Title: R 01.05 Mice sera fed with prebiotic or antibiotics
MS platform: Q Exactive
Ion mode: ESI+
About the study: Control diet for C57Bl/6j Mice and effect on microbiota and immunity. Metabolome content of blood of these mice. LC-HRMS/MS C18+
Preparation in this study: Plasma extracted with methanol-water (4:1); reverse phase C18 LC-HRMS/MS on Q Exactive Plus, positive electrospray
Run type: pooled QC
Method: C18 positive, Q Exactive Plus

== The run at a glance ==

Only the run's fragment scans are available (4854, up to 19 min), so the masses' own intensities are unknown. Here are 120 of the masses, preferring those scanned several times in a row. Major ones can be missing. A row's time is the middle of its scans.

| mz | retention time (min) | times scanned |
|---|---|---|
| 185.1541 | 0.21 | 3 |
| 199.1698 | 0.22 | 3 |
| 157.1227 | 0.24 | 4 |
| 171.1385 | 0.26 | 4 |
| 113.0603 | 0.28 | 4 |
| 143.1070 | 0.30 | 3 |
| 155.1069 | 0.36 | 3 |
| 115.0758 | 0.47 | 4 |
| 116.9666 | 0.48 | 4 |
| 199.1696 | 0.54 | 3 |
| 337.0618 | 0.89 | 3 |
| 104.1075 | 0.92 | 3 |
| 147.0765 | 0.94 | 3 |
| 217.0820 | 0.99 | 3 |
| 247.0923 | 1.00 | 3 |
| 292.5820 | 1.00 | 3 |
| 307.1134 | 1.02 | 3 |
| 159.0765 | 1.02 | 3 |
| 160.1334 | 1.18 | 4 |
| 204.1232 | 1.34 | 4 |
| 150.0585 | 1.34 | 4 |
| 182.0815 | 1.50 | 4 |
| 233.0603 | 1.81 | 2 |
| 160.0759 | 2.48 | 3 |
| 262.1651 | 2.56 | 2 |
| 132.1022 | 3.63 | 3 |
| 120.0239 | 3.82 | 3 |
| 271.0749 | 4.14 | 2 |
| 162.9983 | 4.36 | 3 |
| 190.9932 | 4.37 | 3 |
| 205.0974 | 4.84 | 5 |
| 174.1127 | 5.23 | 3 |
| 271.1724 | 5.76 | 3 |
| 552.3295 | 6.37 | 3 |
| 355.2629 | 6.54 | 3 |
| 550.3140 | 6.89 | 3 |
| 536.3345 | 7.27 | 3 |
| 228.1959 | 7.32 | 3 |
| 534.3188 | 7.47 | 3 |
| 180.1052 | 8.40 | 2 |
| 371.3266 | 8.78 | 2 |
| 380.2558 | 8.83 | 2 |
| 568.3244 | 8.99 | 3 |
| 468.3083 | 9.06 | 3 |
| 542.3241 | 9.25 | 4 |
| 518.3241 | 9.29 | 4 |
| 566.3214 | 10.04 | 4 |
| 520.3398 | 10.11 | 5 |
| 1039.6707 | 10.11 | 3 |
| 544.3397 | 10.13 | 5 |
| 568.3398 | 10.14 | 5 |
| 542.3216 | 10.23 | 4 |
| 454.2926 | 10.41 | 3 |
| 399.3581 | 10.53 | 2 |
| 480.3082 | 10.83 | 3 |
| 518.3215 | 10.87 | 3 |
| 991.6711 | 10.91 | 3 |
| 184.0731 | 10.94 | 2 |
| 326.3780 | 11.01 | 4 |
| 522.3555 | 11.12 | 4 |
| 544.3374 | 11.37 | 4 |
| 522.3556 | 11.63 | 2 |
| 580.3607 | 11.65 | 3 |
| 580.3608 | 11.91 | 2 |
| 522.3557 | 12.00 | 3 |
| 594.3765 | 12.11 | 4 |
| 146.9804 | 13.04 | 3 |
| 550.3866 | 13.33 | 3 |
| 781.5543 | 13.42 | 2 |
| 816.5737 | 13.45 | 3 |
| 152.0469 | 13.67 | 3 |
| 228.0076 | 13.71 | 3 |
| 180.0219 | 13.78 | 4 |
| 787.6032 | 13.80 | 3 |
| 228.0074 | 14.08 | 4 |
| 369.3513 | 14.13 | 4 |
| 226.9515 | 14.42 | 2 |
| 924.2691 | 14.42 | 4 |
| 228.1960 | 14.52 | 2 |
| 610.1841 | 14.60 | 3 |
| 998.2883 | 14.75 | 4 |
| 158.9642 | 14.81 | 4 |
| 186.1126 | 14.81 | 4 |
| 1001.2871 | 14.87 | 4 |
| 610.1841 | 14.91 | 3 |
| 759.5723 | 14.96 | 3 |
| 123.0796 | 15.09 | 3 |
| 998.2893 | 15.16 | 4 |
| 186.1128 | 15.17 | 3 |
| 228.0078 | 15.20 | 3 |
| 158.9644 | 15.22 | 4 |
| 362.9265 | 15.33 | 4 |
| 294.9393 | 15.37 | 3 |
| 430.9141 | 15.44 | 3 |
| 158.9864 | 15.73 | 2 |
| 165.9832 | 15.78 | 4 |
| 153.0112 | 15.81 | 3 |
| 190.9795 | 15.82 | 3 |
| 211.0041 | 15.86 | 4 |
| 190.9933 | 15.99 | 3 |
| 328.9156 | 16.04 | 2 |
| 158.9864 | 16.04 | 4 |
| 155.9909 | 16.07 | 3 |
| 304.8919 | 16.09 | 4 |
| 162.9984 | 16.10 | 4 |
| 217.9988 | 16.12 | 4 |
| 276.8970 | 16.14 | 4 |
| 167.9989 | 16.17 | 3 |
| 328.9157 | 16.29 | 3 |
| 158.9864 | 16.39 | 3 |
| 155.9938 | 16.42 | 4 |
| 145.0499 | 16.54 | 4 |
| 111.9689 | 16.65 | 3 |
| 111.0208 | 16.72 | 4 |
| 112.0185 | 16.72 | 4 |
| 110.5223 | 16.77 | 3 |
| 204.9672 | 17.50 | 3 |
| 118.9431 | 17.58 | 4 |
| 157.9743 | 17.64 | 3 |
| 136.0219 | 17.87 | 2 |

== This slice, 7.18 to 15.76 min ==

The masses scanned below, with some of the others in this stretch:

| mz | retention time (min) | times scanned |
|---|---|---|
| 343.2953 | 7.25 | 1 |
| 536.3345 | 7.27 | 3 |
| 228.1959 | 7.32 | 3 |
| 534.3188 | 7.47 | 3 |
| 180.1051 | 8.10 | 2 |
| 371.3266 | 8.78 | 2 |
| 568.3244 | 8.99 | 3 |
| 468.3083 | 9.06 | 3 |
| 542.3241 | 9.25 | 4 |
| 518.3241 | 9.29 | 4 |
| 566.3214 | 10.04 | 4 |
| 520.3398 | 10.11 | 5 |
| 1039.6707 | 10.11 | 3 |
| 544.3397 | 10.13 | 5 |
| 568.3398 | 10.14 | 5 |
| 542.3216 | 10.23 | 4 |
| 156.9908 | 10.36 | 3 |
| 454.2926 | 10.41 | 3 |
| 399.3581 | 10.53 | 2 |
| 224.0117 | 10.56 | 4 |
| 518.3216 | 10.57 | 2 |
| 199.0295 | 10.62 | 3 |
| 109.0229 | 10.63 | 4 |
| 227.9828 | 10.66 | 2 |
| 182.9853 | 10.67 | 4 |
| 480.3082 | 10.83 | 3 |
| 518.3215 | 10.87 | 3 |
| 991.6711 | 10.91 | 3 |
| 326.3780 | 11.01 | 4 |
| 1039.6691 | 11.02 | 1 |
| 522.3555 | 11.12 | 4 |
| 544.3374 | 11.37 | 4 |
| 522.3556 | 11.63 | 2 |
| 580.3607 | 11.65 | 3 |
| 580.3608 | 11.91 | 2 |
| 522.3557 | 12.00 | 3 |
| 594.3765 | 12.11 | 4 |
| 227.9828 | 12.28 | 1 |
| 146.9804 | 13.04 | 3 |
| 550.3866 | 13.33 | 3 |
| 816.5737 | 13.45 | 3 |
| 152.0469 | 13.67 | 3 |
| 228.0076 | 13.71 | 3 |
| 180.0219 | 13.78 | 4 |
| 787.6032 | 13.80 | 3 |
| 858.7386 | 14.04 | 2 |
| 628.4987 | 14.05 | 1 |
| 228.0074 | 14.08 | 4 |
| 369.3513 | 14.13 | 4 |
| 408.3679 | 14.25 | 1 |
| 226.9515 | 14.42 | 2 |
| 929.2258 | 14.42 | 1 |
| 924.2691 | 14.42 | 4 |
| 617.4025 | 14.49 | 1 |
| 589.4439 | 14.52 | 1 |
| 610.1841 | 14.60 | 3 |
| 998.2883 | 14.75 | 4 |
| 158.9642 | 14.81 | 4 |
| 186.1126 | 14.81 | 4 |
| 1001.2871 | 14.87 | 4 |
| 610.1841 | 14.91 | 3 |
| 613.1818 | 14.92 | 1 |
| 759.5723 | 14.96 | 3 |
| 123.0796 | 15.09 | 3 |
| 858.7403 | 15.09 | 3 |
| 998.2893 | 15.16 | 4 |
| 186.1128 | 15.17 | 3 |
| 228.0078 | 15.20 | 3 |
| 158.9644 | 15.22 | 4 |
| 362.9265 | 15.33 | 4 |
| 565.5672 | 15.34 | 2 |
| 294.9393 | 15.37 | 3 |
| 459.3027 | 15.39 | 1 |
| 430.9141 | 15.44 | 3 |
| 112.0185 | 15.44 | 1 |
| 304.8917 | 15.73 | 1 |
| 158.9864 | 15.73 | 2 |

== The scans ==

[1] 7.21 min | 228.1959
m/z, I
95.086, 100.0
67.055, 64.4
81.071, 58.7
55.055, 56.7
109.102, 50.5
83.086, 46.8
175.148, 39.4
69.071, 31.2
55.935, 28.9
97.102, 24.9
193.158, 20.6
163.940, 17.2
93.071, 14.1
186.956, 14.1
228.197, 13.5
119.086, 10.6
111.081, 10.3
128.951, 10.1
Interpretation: Fragments: 95.086 C7H11+, 67.055 C5H7+. The ion is C13H26NO2+.

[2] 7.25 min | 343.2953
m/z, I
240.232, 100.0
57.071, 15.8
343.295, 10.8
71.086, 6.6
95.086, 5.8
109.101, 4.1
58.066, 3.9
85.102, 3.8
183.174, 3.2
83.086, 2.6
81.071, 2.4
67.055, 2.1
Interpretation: Lauramidopropyl betaine, C19H38N2O3, [M+H]+, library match (level 2). SMILES CCCCCCCCCCCC(=O)NCCC[N+](C)(C)CC(=O)[O-] Branching and double-bond position are not determined by this spectrum. Belongs to Organic acids and derivatives / Carboxylic acids and derivatives.

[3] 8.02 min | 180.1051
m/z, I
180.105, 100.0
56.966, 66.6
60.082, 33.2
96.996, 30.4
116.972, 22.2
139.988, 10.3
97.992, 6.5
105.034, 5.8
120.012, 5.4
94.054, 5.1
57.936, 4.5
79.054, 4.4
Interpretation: No confident match or formula.

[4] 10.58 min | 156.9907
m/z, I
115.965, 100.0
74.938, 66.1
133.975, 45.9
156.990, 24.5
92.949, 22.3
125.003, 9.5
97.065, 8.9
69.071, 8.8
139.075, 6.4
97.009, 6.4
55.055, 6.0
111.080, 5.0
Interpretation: Reads as inorganic or metal-containing ion.

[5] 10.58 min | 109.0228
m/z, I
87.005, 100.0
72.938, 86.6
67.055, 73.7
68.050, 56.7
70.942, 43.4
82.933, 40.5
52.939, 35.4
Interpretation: Reads as inorganic or metal-containing ion. This scan alone may not settle the call.

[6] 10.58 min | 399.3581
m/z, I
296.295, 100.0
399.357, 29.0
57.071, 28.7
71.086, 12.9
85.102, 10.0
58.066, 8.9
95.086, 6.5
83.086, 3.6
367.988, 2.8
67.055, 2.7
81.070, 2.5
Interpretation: [M+H]+ of C23H46N2O3; probably pendecamaine, CCCCCCCCCCCCCCCC(=O)NCCC[N+](C)(C)CC(=O)[O-] or a near isomer. Likely class: Carboxylic acids and derivatives.

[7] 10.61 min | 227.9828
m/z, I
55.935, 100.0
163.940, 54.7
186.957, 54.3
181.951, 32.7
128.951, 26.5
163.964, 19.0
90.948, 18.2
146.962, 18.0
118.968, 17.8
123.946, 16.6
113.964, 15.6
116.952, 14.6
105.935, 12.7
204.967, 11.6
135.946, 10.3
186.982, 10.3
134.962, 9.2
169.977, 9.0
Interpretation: Reads as inorganic or metal-containing ion.

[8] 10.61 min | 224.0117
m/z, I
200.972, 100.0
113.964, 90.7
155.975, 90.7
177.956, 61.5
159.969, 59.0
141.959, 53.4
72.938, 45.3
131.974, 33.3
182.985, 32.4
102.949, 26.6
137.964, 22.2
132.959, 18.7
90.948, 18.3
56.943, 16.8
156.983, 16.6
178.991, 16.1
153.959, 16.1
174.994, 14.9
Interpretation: Reads as inorganic or metal-containing ion.

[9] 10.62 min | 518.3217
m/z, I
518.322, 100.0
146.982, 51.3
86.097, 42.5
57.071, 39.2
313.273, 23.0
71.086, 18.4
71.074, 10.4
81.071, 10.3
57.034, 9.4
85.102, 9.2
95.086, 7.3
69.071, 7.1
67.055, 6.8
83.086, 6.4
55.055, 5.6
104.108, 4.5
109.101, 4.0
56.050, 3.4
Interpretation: Likely the lipid PC O-16:0 (C24H50NO7P, [M+Na]+).

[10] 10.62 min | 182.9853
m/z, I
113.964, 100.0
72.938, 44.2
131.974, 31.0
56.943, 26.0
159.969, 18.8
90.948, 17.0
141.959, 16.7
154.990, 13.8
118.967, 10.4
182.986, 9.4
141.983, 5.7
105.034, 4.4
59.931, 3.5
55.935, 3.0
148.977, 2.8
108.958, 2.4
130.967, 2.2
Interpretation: Reads as inorganic or metal-containing ion.

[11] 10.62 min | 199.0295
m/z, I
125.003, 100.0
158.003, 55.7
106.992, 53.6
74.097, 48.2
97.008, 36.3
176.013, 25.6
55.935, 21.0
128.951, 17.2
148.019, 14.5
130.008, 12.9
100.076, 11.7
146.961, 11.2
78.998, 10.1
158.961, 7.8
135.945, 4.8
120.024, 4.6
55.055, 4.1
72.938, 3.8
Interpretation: Not annotated.

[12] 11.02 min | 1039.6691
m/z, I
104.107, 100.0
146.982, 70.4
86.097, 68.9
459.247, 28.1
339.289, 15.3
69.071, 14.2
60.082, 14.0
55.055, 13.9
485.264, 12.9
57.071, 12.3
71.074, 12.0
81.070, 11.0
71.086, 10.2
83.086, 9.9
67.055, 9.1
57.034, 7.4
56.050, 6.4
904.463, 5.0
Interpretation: Unassigned.

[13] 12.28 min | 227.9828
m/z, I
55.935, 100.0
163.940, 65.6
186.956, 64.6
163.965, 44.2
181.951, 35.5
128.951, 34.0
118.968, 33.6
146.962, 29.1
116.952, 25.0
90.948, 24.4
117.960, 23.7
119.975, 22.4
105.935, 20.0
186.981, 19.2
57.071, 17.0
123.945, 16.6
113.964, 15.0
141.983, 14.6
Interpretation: Reads as inorganic or metal-containing ion.

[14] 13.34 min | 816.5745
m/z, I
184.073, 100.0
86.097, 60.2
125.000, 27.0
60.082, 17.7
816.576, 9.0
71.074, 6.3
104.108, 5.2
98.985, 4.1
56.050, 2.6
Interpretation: Ion formula probably C44H83NO10P+. Likely class: Glycerophospholipids.

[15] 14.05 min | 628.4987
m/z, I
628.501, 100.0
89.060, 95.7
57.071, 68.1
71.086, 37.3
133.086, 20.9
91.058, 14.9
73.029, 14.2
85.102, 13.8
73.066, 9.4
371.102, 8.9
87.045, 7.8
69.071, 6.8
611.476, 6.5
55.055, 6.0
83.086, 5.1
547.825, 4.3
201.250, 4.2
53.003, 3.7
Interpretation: [M+NH4]+ of C32H66O10; a weak lead is CCCCCCCCCCCCCCOCCOCCOCCOCCOCCOCCOCCOCCOCCO or something close to it. Likely class: Organooxygen compounds.

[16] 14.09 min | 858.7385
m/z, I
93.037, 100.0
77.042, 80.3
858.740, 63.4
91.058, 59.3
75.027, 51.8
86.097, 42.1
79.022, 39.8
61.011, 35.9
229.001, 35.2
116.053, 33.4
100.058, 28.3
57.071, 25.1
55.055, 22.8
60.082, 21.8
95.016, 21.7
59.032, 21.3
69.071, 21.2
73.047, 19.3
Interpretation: Not annotated.

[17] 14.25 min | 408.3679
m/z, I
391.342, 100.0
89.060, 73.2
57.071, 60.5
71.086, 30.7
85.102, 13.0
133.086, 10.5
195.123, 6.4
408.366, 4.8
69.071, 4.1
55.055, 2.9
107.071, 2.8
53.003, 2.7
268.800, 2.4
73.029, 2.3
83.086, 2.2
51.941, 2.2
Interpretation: The ion is C22H50NO5+. Likely class: Organooxygen compounds.

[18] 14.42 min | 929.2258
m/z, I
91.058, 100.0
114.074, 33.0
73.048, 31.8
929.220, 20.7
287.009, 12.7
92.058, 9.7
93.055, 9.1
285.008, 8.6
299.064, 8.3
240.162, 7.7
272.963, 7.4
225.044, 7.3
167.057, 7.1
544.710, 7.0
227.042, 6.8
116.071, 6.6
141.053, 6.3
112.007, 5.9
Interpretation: Not annotated.

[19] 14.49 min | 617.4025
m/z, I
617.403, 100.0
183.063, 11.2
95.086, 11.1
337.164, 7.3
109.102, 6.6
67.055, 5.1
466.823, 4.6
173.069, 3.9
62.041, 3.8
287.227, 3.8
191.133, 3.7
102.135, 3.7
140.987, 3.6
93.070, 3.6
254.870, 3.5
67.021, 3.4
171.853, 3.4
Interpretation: Fragment formulas: 337.164 C16H26NaO6+, 183.063 C7H12NaO4+, 95.086 C7H11+. Ion formula probably C34H58NaO8+.

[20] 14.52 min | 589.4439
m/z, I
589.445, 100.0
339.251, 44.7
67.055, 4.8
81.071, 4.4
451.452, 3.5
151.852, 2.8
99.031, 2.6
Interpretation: Assigned ions: 339.251 C18H36NaO4+, 81.071 C6H9+, 67.055 C5H7+. Ion formula probably C34H62NaO6+.

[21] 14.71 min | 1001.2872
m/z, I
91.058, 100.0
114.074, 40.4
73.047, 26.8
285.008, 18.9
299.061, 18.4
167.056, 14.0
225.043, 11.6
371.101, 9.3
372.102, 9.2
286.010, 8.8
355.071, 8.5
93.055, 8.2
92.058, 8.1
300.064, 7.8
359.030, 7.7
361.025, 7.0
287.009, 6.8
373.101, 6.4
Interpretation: Unassigned.

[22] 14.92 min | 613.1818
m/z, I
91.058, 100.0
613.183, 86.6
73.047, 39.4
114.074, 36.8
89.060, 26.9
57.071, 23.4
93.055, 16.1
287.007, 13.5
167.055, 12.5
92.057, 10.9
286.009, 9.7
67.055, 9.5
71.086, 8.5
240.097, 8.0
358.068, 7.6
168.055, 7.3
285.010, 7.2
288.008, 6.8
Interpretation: Unknown.

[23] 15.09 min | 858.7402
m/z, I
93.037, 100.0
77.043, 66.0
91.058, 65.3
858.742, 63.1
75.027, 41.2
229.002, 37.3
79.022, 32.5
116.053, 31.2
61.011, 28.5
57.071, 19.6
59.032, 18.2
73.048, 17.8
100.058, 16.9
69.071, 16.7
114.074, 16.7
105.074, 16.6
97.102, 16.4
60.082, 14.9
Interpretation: Not annotated.

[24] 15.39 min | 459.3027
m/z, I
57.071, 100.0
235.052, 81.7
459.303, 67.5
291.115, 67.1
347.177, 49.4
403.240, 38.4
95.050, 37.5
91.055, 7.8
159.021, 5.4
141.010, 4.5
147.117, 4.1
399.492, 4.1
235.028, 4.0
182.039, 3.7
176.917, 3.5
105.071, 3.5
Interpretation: Ion formula probably C28H44O3P+.

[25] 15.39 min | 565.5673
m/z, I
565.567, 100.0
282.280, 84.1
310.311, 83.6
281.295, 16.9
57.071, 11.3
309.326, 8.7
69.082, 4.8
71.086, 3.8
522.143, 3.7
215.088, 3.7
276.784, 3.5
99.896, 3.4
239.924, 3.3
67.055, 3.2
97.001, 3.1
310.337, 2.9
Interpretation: Fragment formulas: 310.311 C20H40NO+, 282.280 C18H36NO+. [M+H]+ of C36H72N2O2; probably N-[2-(hexadecanoylamino)ethyl]octadecanamide, CCCCCCCCCCCCCCCCCC(=O)NCCNC(=O)CCCCCCCCCCCCCCC or a near isomer.

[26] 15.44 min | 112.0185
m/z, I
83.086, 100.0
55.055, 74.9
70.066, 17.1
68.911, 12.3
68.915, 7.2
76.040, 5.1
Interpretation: Unassigned.

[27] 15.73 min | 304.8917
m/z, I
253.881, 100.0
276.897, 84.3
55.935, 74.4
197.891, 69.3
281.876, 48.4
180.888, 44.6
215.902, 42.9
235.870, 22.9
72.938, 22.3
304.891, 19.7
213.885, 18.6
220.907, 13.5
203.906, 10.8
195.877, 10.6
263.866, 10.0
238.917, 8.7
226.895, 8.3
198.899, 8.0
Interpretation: Reads as inorganic or metal-containing ion.

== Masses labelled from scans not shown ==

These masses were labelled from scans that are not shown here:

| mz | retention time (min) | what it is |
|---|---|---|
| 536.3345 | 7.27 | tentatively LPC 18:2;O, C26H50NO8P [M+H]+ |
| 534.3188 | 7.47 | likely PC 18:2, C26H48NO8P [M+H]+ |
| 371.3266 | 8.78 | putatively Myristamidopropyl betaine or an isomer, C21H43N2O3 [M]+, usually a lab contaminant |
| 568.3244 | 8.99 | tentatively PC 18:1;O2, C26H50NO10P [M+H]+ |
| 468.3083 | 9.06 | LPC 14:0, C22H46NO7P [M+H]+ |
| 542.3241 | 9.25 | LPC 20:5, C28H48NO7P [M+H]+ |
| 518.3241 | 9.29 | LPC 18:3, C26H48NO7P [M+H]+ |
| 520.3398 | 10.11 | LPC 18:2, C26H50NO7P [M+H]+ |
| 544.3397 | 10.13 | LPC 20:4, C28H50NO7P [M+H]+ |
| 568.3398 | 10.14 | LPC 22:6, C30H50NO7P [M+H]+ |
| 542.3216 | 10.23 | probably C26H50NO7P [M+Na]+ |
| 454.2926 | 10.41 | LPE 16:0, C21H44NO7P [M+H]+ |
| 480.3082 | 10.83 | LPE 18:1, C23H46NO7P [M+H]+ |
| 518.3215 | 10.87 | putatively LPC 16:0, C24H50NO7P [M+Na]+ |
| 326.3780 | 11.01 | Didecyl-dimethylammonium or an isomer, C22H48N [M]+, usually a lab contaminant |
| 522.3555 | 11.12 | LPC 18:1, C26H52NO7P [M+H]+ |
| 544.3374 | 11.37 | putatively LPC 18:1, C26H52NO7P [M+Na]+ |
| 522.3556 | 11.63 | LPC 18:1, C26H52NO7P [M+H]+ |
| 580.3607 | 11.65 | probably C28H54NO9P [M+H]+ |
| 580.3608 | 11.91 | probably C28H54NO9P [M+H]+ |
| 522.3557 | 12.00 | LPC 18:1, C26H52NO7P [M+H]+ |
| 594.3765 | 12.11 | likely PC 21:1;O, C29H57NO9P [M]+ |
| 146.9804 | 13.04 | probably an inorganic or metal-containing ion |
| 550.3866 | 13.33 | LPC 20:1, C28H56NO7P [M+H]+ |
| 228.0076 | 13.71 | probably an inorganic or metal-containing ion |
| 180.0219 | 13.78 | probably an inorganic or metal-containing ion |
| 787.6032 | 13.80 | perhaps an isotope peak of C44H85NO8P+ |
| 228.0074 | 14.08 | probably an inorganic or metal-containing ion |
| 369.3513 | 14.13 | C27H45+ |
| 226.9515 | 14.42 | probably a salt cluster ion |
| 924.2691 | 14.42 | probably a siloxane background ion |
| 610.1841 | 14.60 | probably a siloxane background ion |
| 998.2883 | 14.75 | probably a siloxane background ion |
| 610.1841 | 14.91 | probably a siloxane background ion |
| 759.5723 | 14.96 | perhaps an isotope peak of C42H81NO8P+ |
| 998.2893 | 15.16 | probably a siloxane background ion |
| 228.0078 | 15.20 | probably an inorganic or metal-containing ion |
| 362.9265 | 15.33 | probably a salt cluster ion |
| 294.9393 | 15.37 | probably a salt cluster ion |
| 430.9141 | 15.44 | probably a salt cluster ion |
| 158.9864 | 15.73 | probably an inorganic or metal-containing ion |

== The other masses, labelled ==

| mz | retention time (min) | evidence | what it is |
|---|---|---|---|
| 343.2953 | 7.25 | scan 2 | putatively Lauramidopropyl betaine or an isomer, C19H38N2O3 [M+H]+, usually a lab contaminant |
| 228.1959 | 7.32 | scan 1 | C13H26NO2+ |
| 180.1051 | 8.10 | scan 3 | unknown |
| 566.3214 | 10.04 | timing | probably [M+Na]+ of the molecule that gives 544.3397 (LPC 20:4) |
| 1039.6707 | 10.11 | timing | probably [2M+H]+ of the molecule that gives 520.3398 (LPC 18:2) |
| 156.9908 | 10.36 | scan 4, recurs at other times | probably an inorganic or metal-containing ion (perhaps background, or a peak's tail) |
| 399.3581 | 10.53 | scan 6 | likely pendecamaine or an isomer, C23H46N2O3 [M+H]+, usually a lab contaminant |
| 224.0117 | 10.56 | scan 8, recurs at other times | probably an inorganic or metal-containing ion (perhaps background, or a peak's tail) |
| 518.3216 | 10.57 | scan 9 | likely PC O-16:0, C24H50NO7P [M+Na]+ |
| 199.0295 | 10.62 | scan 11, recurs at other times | unknown (perhaps background, or a peak's tail) |
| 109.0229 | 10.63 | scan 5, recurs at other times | probably an inorganic or metal-containing ion (perhaps background, or a peak's tail) |
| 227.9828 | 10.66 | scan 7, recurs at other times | probably an inorganic or metal-containing ion (perhaps background, or a peak's tail) |
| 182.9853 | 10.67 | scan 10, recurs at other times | probably an inorganic or metal-containing ion (perhaps background, or a peak's tail) |
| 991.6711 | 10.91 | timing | probably [2M+H]+ of the molecule that gives 518.3215 (putatively LPC 16:0) |
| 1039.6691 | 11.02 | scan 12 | unknown |
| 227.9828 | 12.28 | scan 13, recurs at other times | probably an inorganic or metal-containing ion (perhaps background, or a peak's tail) |
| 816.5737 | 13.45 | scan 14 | tentatively C44H83NO10P+ |
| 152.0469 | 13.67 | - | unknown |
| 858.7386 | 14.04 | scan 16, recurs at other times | unknown (perhaps background, or a peak's tail) |
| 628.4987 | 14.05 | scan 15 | tentatively CCCCCCCCCCCCCCOCCOCCOCCOCCOCCOCCOCCOCCOCCO or an isomer, C32H66O10 [M+NH4]+, usually a lab contaminant |
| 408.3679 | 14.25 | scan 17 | C22H50NO5+ |
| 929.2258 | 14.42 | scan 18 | unknown |
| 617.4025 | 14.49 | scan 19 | tentatively C34H58NaO8+ |
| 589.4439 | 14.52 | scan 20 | tentatively C34H62NaO6+ |
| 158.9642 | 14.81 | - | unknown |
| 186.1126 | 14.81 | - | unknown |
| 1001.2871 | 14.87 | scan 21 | unknown |
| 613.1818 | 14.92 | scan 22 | unknown |
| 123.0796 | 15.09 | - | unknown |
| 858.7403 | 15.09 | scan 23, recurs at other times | unknown (perhaps background, or a peak's tail) |
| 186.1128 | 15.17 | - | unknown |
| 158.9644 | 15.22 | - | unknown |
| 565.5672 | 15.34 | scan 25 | likely N-[2-(hexadecanoylamino)ethyl]octadecanamide or an isomer, C36H72N2O2 [M+H]+, usually a lab contaminant |
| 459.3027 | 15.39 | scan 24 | tentatively C28H44O3P+ |
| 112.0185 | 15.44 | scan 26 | unknown |
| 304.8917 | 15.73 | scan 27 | probably an inorganic or metal-containing ion |

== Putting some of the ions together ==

- At 10.11 min, 2 masses probably come from one molecule, LPC 18:2 (C26H50NO7P): 520.3398 [M+H]+ and 1039.6707 [2M+H]+.
- At 10.13 min, 2 masses probably come from one molecule, LPC 20:4 (C28H50NO7P): 544.3397 [M+H]+ and 566.3214 [M+Na]+.
- At 10.87 min, 2 masses probably come from one molecule, putatively LPC 16:0 (C24H50NO7P): 518.3215 [M+Na]+ and 991.6711 [2M+H]+.